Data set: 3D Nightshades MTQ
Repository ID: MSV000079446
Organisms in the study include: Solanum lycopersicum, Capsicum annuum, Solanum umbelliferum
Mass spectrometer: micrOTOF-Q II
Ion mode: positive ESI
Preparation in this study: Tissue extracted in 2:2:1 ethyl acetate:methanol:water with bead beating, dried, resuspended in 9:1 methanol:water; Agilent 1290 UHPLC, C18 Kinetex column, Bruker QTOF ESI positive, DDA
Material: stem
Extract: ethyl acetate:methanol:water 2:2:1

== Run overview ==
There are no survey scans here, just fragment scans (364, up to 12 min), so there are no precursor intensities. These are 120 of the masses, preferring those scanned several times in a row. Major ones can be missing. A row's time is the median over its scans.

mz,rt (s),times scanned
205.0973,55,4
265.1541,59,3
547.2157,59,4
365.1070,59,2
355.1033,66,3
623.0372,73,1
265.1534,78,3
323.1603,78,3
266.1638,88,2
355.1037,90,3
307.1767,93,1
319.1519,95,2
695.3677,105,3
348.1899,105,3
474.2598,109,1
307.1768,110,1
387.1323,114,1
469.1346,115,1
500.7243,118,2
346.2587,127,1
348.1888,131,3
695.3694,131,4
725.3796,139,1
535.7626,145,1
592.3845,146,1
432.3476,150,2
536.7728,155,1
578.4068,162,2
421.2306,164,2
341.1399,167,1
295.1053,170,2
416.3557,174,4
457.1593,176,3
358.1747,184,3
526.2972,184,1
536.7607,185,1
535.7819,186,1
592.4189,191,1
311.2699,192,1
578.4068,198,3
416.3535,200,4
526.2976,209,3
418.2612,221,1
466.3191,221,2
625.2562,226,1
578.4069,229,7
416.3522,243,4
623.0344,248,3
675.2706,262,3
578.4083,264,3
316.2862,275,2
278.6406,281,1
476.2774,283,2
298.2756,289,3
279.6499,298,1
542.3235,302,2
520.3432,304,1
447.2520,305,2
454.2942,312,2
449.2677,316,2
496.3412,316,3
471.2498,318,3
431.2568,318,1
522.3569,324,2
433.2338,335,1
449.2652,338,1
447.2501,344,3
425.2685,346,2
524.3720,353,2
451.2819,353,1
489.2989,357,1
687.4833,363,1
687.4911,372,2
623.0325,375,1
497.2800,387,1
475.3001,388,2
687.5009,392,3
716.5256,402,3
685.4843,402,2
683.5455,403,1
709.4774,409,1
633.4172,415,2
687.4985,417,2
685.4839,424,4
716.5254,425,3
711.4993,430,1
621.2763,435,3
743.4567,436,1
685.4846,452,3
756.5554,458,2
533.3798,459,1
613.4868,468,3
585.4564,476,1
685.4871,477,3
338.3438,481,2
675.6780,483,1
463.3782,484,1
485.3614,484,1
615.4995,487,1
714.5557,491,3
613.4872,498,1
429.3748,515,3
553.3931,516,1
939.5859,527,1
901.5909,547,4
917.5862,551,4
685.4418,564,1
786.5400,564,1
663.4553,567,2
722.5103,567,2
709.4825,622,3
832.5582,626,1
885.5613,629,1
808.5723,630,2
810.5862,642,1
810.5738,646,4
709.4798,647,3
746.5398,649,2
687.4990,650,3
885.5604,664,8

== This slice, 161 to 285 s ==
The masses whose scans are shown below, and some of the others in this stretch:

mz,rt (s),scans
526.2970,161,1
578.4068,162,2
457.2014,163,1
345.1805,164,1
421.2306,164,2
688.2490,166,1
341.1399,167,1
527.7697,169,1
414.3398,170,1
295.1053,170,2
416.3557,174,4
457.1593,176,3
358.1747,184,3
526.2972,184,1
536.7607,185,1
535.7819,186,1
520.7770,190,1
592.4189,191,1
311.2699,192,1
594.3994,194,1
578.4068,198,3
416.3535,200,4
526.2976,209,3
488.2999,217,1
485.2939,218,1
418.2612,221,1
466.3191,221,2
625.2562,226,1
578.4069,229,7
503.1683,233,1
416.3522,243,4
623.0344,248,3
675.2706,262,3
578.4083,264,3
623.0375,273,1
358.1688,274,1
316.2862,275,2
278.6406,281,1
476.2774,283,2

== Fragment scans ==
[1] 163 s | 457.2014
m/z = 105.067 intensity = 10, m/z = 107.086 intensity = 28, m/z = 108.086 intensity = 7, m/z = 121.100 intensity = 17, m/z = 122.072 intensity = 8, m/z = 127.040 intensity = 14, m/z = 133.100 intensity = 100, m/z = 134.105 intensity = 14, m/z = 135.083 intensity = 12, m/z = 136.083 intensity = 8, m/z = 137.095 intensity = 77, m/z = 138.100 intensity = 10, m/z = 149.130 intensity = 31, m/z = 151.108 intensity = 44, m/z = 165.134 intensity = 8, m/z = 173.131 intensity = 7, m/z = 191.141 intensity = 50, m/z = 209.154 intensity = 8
C22H33O10+; most likely C22H32O10 as [M+H]+. No structure assigned. Likely class: Fatty Acyls.
Peaks: 107.086: C8H11+; 121.100: C9H13+; 133.100: C10H13+; 137.095: C9H13O+; 149.130: C11H17+; 173.131: C13H17+; 191.141: C13H19O+; 209.154: C13H21O2+
Chance of each structure for C22H32O10 [M+H]+: CC1=CC(=O)CC(C)(C)C1C=CC(C)OC1OC(COC(=O)CC(=O)O)C(O)C(O)C1O (in silico) 0.21; not listed 0.79

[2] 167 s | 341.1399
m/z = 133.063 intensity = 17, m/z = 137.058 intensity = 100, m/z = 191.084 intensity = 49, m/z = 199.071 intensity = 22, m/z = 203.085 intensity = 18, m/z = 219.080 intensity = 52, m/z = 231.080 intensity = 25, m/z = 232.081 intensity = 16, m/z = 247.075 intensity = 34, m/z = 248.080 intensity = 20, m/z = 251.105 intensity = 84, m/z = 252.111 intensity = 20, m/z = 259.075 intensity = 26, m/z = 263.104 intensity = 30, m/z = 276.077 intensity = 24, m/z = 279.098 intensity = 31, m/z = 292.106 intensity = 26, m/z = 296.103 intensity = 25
Composition C20H21O5+; not identified further.
Peaks: 133.063: C9H9O+; 137.058: C8H9O2+; 191.084: C15H11+; 203.085: C16H11+; 219.080: C16H11O+; 231.080: C17H11O+; 247.075: C17H11O2+; 251.105: C17H15O2+ loss of C3H6O3; 259.075: C18H11O2+; 263.104: C18H15O2+ loss of C2H6O3; 279.098: C18H15O3+ loss of C2H6O2
Chance of each structure for C20H22O6 [M+H-H2O]+: Dehydrodiconiferyl alcohol, COc1cc(C2Oc3c(OC)cc(C=CCO)cc3C2CO)ccc1O 0.09; COc1cc(C2Oc3cc(C=CCO)cc(OC)c3C2CO)ccc1O 0.03; not listed 0.88

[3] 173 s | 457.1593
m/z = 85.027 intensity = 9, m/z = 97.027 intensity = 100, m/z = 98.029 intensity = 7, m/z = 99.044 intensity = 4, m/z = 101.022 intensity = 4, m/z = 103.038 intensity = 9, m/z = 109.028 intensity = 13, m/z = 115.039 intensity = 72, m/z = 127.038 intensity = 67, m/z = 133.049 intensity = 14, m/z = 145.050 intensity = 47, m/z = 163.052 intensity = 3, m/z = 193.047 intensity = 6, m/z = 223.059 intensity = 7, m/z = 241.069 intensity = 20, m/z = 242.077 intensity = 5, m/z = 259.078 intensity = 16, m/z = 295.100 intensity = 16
Composition C17H29O14+; not identified further.
Peaks: 85.027: C4H5O2+; 97.027: C5H5O2+; 99.044: C5H7O2+; 103.038: C4H7O3+; 109.028: C6H5O2+; 115.039: C5H7O3+; 127.038: C6H7O3+; 133.049: C5H9O4+; 145.050: C6H9O4+; 193.047: C10H9O4+; 223.059: C11H11O5+; 241.069: C11H13O6+; 259.078: C11H15O7+; 295.100: C11H19O9+

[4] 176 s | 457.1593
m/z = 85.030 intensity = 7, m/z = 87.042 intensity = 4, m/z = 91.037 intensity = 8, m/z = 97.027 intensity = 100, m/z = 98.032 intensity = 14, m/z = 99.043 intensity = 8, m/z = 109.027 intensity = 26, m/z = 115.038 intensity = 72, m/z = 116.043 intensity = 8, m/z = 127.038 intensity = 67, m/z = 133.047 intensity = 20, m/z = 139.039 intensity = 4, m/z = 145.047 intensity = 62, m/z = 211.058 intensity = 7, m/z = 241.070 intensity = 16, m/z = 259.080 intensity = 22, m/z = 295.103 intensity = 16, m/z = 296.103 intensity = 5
Composition C17H29O14+; not identified further. Likely class: Organooxygen compounds.
Peaks: 85.030: C4H5O2+; 87.042: C4H7O2+; 91.037: C3H7O3+; 97.027: C5H5O2+; 99.043: C5H7O2+; 109.027: C6H5O2+; 115.038: C5H7O3+; 127.038: C6H7O3+; 139.039: C7H7O3+; 145.047: C6H9O4+; 211.058: C10H11O5+; 241.070: C11H13O6+; 259.080: C11H15O7+; 295.103: C11H19O9+

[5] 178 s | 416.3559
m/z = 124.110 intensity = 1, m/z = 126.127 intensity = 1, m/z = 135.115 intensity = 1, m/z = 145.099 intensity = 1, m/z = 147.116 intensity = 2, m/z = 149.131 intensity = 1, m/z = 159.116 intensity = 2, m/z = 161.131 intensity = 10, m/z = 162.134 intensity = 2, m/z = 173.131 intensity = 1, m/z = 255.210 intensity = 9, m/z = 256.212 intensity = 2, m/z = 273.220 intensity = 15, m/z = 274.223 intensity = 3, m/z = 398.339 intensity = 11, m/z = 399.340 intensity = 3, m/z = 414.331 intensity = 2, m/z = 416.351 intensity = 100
[M+H]+ of C27H45NO2, probably Tomatidine, CC1CCC2(NC1)OC1CC3C4CCC5CC(O)CCC5(C)C4CCC3(C)C1C2C.
Peaks: 124.110: C8H14N+; 126.127: C8H16N+; 135.115: C10H15+; 145.099: C11H13+; 147.116: C11H15+; 149.131: C11H17+; 159.116: C12H15+; 161.131: C12H17+; 173.131: C13H17+; 255.210: C19H27+; 273.220: C19H29O+; 398.339: C27H44NO+ loss of H2O; 416.351: precursor
Chance of each structure for C27H45NO2 [M+H]+: Tomatidine, CC1CCC2(NC1)OC1CC3C4CCC5CC(O)CCC5(C)C4CCC3(C)C1C2C 0.75; not listed 0.25

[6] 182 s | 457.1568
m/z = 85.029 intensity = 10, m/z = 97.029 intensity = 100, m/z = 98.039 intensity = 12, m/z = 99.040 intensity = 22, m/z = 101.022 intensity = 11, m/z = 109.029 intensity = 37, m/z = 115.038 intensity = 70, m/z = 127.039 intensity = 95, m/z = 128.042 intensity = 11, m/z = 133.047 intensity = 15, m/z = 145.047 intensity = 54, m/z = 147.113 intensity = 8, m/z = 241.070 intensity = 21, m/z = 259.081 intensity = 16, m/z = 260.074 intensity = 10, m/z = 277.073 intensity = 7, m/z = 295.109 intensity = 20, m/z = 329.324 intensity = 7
Composition C17H29O14+; not identified further. Likely class: Organooxygen compounds.
Peaks: 85.029: C4H5O2+; 97.029: C5H5O2+; 101.022: C4H5O3+; 109.029: C6H5O2+; 115.038: C5H7O3+; 127.039: C6H7O3+; 145.047: C6H9O4+; 241.070: C11H13O6+; 259.081: C11H15O7+; 277.073: C7H17O11+

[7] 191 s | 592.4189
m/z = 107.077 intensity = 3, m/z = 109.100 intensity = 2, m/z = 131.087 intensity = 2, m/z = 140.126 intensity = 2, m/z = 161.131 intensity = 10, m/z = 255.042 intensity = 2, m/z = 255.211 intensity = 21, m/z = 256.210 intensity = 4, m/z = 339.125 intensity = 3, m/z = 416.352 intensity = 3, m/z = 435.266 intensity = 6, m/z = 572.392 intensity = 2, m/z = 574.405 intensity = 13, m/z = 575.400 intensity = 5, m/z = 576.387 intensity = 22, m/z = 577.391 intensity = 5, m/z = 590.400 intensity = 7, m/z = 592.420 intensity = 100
Ion formula probably C34H58NO7+. This spectrum alone may not be enough to confirm it.
Peaks: 109.100: C8H13+; 161.131: C12H17+; 255.211: C19H27+; 416.352: C27H46NO2+; 574.405: C34H56NO6+ loss of H2O; 576.387: C33H54NO7+ loss of CH4; 592.420: precursor
Chance of each structure for C34H57NO7 [M+H]+: CC1CCC2(OC3CC4C5CCC6CC(OC7OC(CO)C(O)C(O)C7O)CCC6(C)C5CCC4(C)C3C2C)N(C)C1 (in silico) 0.10; not listed 0.90

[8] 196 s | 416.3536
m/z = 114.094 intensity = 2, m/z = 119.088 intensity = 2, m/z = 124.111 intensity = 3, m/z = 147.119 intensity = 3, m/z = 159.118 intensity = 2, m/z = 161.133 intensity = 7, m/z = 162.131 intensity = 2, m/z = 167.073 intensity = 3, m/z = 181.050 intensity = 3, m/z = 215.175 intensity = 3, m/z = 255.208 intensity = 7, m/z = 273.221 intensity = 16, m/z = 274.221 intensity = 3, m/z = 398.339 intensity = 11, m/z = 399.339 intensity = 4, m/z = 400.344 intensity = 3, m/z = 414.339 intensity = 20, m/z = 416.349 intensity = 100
[M+H]+ of C27H45NO2; best candidate, uncertain: Tomatidine, CC1CCC2(NC1)OC1CC3C4CCC5CC(O)CCC5(C)C4CCC3(C)C1C2C.

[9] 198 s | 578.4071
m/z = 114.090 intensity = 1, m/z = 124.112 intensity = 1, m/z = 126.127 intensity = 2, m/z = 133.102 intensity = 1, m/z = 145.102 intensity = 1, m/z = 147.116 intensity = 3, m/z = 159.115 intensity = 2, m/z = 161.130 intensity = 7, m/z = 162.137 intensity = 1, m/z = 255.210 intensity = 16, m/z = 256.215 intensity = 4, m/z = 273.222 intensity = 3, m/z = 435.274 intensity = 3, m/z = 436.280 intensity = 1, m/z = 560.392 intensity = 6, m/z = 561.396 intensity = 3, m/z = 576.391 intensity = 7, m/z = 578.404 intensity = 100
Tentatively CC1CCC2(NC1)OC1CC3C4CCC5CC(OC6OC(CO)C(O)C(O)C6O)CCC5(C)C4CCC3(C)C1C2C or a related isomer (C33H55NO7, [M+H]+). Likely class: Steroids and steroid derivatives.
Peaks: 114.090: C6H12NO+; 124.112: C8H14N+; 126.127: C8H16N+; 133.102: C10H13+; 145.102: C11H13+; 147.116: C11H15+; 159.115: C12H15+; 161.130: C12H17+; 255.210: C19H27+; 273.222: C19H29O+; 435.274: C25H39O6+; 560.392: C33H54NO6+ loss of H2O; 578.404: precursor

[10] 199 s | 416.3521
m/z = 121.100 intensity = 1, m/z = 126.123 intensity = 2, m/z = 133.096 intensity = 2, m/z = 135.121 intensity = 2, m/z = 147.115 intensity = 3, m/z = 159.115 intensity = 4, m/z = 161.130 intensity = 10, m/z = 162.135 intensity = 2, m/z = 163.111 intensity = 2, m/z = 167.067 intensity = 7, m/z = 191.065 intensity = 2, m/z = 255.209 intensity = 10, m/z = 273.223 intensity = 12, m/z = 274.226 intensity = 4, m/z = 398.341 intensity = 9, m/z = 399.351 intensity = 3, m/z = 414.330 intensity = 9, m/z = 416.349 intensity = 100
[M+H]+ of C27H45NO2; best candidate, uncertain: Tomatidine, CC1CCC2(NC1)OC1CC3C4CCC5CC(O)CCC5(C)C4CCC3(C)C1C2C.
Peaks: 121.100: C9H13+; 147.115: C11H15+; 159.115: C12H15+; 161.130: C12H17+; 163.111: C11H15O+; 255.209: C19H27+; 273.223: C19H29O+; 398.341: C27H44NO+ loss of H2O; 416.349: precursor
Chance of each structure for C27H45NO2 [M+H]+: Tomatidine, CC1CCC2(NC1)OC1CC3C4CCC5CC(O)CCC5(C)C4CCC3(C)C1C2C 0.69; not listed 0.31

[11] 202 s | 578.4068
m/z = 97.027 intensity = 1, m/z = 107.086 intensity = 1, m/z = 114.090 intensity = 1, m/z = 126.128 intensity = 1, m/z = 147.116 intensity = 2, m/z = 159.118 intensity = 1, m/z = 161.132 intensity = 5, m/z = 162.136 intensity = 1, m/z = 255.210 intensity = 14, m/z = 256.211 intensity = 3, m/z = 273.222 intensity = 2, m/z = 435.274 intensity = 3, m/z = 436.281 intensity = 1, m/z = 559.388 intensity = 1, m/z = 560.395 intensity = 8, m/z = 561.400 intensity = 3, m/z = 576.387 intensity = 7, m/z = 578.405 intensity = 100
Tentatively CC1CCC2(NC1)OC1CC3C4CCC5CC(OC6OC(CO)C(O)C(O)C6O)CCC5(C)C4CCC3(C)C1C2C or a related isomer (C33H55NO7, [M+H]+). Likely class: Steroids and steroid derivatives.
Peaks: 97.027: C5H5O2+; 107.086: C8H11+; 114.090: C6H12NO+; 126.128: C8H16N+; 147.116: C11H15+; 161.132: C12H17+; 255.210: C19H27+; 273.222: C19H29O+; 435.274: C25H39O6+; 560.395: C33H54NO6+ loss of H2O; 578.405: precursor

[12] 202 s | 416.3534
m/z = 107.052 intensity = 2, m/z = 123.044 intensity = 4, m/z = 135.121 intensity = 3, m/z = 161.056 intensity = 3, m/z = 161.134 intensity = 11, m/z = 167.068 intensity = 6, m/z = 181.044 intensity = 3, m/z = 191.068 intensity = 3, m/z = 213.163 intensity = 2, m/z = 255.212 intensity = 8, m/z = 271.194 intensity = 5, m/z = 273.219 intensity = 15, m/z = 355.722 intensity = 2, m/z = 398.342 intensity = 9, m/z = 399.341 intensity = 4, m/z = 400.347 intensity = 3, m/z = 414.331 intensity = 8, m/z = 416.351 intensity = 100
[M+H]+ of C27H45NO2; best candidate, uncertain: Tomatidine, CC1CCC2(NC1)OC1CC3C4CCC5CC(O)CCC5(C)C4CCC3(C)C1C2C. Likely class: Steroids and steroid derivatives.
Peaks: 123.044: C7H7O2+; 161.134: C12H17+; 213.163: C16H21+; 255.212: C19H27+; 273.219: C19H29O+; 398.342: C27H44NO+ loss of H2O; 416.351: precursor
Chance of each structure for C27H45NO2 [M+H]+: Tomatidine, CC1CCC2(NC1)OC1CC3C4CCC5CC(O)CCC5(C)C4CCC3(C)C1C2C 0.58; CC1=C(CCC(C)CN)OC2CC3C4CCC5CC(O)CCC5(C)C4CCC3(C)C12 0.11; CC(CN)CCC12CC1C1C(CC3C4CCC5CC(O)CCC5(C)C4CCC31C)O2 0.05; not listed 0.26

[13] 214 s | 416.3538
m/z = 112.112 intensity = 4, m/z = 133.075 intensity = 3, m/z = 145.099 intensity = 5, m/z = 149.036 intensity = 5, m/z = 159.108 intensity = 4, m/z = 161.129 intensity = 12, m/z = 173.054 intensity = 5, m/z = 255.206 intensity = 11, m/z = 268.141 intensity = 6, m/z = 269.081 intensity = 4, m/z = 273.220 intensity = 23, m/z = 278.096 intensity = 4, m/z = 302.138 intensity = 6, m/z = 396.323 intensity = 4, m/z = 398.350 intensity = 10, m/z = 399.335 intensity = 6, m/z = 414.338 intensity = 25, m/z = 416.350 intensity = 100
Composition C27H46NO2+; not identified further.

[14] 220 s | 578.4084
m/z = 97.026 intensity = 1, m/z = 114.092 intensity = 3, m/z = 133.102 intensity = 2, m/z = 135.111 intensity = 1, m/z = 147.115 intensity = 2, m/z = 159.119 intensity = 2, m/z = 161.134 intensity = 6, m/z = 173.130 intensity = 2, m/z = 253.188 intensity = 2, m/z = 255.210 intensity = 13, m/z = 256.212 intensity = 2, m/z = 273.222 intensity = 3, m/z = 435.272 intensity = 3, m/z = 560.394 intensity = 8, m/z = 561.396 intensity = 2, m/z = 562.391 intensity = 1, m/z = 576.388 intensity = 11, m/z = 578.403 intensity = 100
Tentatively CC1CCC2(NC1)OC1CC3C4CCC5CC(OC6OC(CO)C(O)C(O)C6O)CCC5(C)C4CCC3(C)C1C2C or a related isomer (C33H55NO7, [M+H]+). Likely class: Steroids and steroid derivatives.
Peaks: 114.092: C6H12NO+; 133.102: C10H13+; 147.115: C11H15+; 173.130: C13H17+; 255.210: C19H27+; 273.222: C19H29O+; 435.272: C25H39O6+; 560.394: C33H54NO6+ loss of H2O; 578.403: precursor

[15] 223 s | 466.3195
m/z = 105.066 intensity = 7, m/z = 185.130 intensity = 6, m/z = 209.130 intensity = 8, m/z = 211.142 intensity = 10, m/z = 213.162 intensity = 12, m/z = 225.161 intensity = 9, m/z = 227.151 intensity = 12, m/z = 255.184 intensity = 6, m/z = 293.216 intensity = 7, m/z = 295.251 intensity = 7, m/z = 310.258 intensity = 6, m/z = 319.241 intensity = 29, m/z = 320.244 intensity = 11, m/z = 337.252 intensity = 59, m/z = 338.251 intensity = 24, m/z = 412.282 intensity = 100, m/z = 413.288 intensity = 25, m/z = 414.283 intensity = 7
[M+H]+ of C26H43NO6; best candidate, uncertain: glycocholic acid, CC(CCC(=O)NCC(=O)O)C1CCC2C3C(O)CC4CC(O)CCC4(C)C3CC(O)C12C. Likely class: Steroids and steroid derivatives.
Peaks: 185.130: C14H17+; 209.130: C16H17+; 213.162: C16H21+; 225.161: C17H21+; 319.241: C24H31+; 337.252: C24H33O+; 338.251: C16H36NO6+; 412.282: C26H38NO3+ loss of 3 H2O
Chance of each structure for C26H43NO6 [M+H]+: glycocholic acid, CC(CCC(=O)NCC(=O)O)C1CCC2C3C(O)CC4CC(O)CCC4(C)C3CC(O)C12C 0.53; CC(CCC(=O)NCC(=O)O)C1CCC2C3(O)CCC4CC(O)CCC4(C)C3CC(O)C12C 0.06; not listed 0.41

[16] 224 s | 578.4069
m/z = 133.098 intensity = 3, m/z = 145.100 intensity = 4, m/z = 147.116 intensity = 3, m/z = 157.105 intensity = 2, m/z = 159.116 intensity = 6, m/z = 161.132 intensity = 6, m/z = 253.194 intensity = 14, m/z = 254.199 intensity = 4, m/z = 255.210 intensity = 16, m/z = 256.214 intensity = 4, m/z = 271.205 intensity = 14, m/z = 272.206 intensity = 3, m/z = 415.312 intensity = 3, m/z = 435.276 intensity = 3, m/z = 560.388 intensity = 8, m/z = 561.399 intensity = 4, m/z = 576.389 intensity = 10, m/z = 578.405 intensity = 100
C33H56NO7+; most likely C33H55NO7 as [M+H]+. No structure assigned.
Peaks: 145.100: C11H13+; 147.116: C11H15+; 159.116: C12H15+; 161.132: C12H17+; 253.194: C19H25+; 255.210: C19H27+; 271.205: C19H27O+; 435.276: C25H39O6+; 560.388: C33H54NO6+ loss of H2O; 578.405: precursor
Chance of each structure for C33H55NO7 [M+H]+: CC1CCC2(NC1)OC1CC3C4CCC5CC(OC6OC(CO)C(O)C(O)C6O)CCC5(C)C4CCC3(C)C1C2C 0.44; Capsicastrine, CC1CCC(C(C)C2C(O)CC3C4CC=C5CC(OC6OC(CO)C(O)C(O)C6O)CCC5(C)C4CCC32C)NC1 0.13; not listed 0.43

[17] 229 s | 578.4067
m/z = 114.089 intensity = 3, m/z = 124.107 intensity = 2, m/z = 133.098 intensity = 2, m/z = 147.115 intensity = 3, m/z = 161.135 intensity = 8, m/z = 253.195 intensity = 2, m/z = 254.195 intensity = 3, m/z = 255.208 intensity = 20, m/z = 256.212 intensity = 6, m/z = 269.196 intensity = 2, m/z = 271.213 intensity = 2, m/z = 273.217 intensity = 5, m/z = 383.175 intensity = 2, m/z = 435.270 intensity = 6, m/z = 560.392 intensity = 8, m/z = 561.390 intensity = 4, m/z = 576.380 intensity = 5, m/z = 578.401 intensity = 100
Tentatively CC1CCC2(NC1)OC1CC3C4CCC5CC(OC6OC(CO)C(O)C(O)C6O)CCC5(C)C4CCC3(C)C1C2C or a related isomer (C33H55NO7, [M+H]+). Likely class: Steroids and steroid derivatives.
Peaks: 114.089: C6H12NO+; 147.115: C11H15+; 253.195: C19H25+; 255.208: C19H27+; 273.217: C19H29O+; 435.270: C25H39O6+; 560.392: C33H54NO6+ loss of H2O; 578.401: precursor

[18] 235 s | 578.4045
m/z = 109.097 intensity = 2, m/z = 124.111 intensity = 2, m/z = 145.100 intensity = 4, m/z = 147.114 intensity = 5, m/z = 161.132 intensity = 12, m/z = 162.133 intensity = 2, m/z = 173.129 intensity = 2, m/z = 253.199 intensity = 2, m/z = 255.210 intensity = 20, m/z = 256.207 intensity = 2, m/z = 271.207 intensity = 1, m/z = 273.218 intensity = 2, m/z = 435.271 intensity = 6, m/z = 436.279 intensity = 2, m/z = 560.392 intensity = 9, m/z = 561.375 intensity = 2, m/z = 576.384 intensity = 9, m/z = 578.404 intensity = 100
Tentatively CC1CCC2(NC1)OC1CC3C4CCC5CC(OC6OC(CO)C(O)C(O)C6O)CCC5(C)C4CCC3(C)C1C2C or a related isomer (C33H55NO7, [M+H]+). This scan alone may not settle the call.
Peaks: 124.111: C8H14N+; 145.100: C11H13+; 147.114: C11H15+; 161.132: C12H17+; 255.210: C19H27+; 256.207: C18H26N+; 271.207: C19H27O+; 273.218: C19H29O+; 435.271: C25H39O6+; 560.392: C33H54NO6+ loss of H2O; 561.375: C33H53O7+ loss of NH3; 578.404: precursor

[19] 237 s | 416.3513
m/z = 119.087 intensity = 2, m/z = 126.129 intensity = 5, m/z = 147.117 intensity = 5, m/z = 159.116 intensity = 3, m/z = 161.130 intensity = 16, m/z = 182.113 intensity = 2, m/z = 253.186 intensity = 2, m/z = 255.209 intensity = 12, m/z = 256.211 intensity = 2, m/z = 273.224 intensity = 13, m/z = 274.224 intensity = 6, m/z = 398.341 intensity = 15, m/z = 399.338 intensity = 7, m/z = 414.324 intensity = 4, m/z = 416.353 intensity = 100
Tomatidine, CC1CCC2(NC1)OC1CC3C4CCC5CC(O)CCC5(C)C4CCC3(C)C1C2C or a close isomer (C27H45NO2, [M+H]+). Likely class: Steroids and steroid derivatives.
Peaks: 119.087: C9H11+; 126.129: C8H16N+; 147.117: C11H15+; 159.116: C12H15+; 161.130: C12H17+; 255.209: C19H27+; 398.341: C27H44NO+ loss of H2O; 416.353: precursor
Chance of each structure for C27H45NO2 [M+H]+: Tomatidine, CC1CCC2(NC1)OC1CC3C4CCC5CC(O)CCC5(C)C4CCC3(C)C1C2C 0.45; not listed 0.55

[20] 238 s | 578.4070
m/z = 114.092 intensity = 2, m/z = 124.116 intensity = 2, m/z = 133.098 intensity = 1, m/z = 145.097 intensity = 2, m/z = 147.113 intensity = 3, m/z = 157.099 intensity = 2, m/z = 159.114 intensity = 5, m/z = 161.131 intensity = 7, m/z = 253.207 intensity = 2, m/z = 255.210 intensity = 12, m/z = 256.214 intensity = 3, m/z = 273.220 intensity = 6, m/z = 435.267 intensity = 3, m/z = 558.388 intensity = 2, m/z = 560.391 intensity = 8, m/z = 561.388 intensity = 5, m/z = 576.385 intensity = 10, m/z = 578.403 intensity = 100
C33H56NO7+; most likely C33H55NO7 as [M+H]+. No structure assigned. Likely class: Steroids and steroid derivatives.
Peaks: 114.092: C6H12NO+; 157.099: C12H13+; 161.131: C12H17+; 255.210: C19H27+; 273.220: C19H29O+; 435.267: C25H39O6+; 560.391: C33H54NO6+ loss of H2O; 578.403: precursor
Chance of each structure for C33H55NO7 [M+H]+: CC1CCC2(NC1)OC1CC3C4CCC5CC(OC6OC(CO)C(O)C(O)C6O)CCC5(C)C4CCC3(C)C1C2C 0.43; Capsicastrine, CC1CCC(C(C)C2C(O)CC3C4CC=C5CC(OC6OC(CO)C(O)C(O)C6O)CCC5(C)C4CCC32C)NC1 0.19; not listed 0.38

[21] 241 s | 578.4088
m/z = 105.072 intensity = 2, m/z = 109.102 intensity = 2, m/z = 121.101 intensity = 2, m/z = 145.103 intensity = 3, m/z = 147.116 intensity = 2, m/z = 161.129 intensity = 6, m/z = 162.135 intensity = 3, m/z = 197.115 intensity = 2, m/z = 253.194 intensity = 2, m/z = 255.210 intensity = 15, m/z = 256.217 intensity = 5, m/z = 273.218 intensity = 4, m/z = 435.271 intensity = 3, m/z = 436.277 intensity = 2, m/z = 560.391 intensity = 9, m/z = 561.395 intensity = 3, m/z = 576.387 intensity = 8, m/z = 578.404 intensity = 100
Tentatively CC1CCC2(NC1)OC1CC3C4CCC5CC(OC6OC(CO)C(O)C(O)C6O)CCC5(C)C4CCC3(C)C1C2C or a related isomer (C33H55NO7, [M+H]+). Likely class: Steroids and steroid derivatives.
Peaks: 109.102: C8H13+; 121.101: C9H13+; 147.116: C11H15+; 197.115: C11H17O3+; 253.194: C19H25+; 255.210: C19H27+; 273.218: C19H29O+; 435.271: C25H39O6+; 560.391: C33H54NO6+ loss of H2O; 578.404: precursor

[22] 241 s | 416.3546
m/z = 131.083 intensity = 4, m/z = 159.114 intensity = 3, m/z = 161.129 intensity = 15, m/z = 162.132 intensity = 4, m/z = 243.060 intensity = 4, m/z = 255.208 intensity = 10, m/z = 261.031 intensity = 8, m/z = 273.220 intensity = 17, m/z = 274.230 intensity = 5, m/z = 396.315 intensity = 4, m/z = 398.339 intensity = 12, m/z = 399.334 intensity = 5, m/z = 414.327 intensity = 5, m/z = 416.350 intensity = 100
Tentatively Tomatidine, CC1CCC2(NC1)OC1CC3C4CCC5CC(O)CCC5(C)C4CCC3(C)C1C2C or a related isomer (C27H45NO2, [M+H]+). This scan alone may not settle the call.
Peaks: 131.083: C10H11+; 159.114: C12H15+; 255.208: C19H27+; 273.220: C19H29O+; 398.339: C27H44NO+ loss of H2O; 416.350: precursor
Chance of each structure for C27H45NO2 [M+H]+: Tomatidine, CC1CCC2(NC1)OC1CC3C4CCC5CC(O)CCC5(C)C4CCC3(C)C1C2C 0.27; Teinemine, CC1CCC(C(C)C2C(O)CC3C4CC=C5CC(O)CCC5(C)C4CCC32C)NC1 0.08; not listed 0.65

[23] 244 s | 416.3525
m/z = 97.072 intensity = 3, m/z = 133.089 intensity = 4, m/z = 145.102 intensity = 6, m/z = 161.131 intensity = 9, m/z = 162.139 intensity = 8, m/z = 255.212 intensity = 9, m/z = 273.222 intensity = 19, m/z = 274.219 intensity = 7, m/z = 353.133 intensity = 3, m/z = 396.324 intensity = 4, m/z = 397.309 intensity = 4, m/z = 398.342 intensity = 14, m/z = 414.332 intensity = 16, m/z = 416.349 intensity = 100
Tomatidine, CC1CCC2(NC1)OC1CC3C4CCC5CC(O)CCC5(C)C4CCC3(C)C1C2C or a close isomer (C27H45NO2, [M+H]+). Likely class: Steroids and steroid derivatives.
Peaks: 145.102: C11H13+; 161.131: C12H17+; 255.212: C19H27+; 273.222: C19H29O+; 398.342: C27H44NO+ loss of H2O; 416.349: precursor
Chance of each structure for C27H45NO2 [M+H]+: Tomatidine, CC1CCC2(NC1)OC1CC3C4CCC5CC(O)CCC5(C)C4CCC3(C)C1C2C 0.43; not listed 0.57

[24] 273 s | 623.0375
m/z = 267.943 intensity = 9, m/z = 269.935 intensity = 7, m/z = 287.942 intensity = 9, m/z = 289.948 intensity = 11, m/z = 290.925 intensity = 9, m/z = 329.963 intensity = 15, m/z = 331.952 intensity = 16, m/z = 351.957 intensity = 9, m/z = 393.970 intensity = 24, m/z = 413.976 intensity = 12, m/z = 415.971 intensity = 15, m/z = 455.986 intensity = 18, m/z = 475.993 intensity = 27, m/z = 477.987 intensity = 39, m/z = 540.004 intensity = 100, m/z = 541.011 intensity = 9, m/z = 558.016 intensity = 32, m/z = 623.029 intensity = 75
Likely inorganic or metal-containing ion. This scan alone may not settle the call.

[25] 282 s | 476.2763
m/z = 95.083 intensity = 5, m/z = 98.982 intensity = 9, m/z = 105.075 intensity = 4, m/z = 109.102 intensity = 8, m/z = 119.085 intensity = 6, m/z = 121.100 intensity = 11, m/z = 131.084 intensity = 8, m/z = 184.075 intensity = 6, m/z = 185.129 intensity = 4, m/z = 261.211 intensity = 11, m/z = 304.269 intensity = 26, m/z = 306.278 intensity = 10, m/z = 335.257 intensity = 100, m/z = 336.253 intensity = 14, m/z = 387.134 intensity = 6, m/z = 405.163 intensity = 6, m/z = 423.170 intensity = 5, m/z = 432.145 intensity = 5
Composition C23H43NO7P+; not identified further.
Peaks: 98.982: H4O4P+; 109.102: C8H13+; 119.085: C9H11+; 121.100: C9H13+; 131.084: C10H11+; 184.075: C12H10NO+; 306.278: C20H36NO+; 335.257: C21H35O3+; 336.253: C20H34NO3+

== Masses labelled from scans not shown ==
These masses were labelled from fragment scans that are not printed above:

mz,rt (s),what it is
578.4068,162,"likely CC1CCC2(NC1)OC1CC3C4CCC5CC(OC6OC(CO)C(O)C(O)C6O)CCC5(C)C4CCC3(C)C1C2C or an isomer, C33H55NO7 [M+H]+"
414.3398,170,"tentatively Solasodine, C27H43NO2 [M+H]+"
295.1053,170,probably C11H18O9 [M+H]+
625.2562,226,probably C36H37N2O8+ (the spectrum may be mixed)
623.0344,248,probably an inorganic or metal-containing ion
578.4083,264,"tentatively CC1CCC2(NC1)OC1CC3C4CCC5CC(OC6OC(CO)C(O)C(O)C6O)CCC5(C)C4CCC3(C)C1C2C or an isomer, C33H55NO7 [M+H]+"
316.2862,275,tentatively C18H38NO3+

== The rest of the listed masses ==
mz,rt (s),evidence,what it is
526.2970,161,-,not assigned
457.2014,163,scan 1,probably C22H32O10 [M+H]+
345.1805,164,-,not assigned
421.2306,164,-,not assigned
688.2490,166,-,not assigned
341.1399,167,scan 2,C20H21O5+
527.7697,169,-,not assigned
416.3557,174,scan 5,"likely Tomatidine, C27H45NO2 [M+H]+"
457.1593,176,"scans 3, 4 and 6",C17H29O14+
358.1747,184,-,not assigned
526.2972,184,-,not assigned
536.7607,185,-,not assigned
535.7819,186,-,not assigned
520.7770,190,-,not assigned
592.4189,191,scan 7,tentatively C34H58NO7+
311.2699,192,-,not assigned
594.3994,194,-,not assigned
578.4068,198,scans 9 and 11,"tentatively CC1CCC2(NC1)OC1CC3C4CCC5CC(OC6OC(CO)C(O)C(O)C6O)CCC5(C)C4CCC3(C)C1C2C or an isomer, C33H55NO7 [M+H]+"
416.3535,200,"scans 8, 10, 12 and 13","tentatively Tomatidine, C27H45NO2 [M+H]+"
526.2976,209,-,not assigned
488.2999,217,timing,probably [M+Na]+ of the molecule that gives 466.3191 (tentatively glycocholic acid)
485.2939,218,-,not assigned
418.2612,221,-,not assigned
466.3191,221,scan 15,"tentatively glycocholic acid, C26H43NO6 [M+H]+"
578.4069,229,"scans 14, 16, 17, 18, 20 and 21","tentatively CC1CCC2(NC1)OC1CC3C4CCC5CC(OC6OC(CO)C(O)C(O)C6O)CCC5(C)C4CCC3(C)C1C2C or an isomer, C33H55NO7 [M+H]+"
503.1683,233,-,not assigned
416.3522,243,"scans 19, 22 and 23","Tomatidine or an isomer, C27H45NO2 [M+H]+"
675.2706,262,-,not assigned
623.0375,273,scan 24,probably an inorganic or metal-containing ion
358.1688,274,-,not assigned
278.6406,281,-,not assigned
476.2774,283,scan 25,C23H43NO7P+

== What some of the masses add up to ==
- At 221 s, 2 masses probably come from one molecule, tentatively glycocholic acid (C26H43NO6): 466.3191 [M+H]+ and 488.2999 [M+Na]+.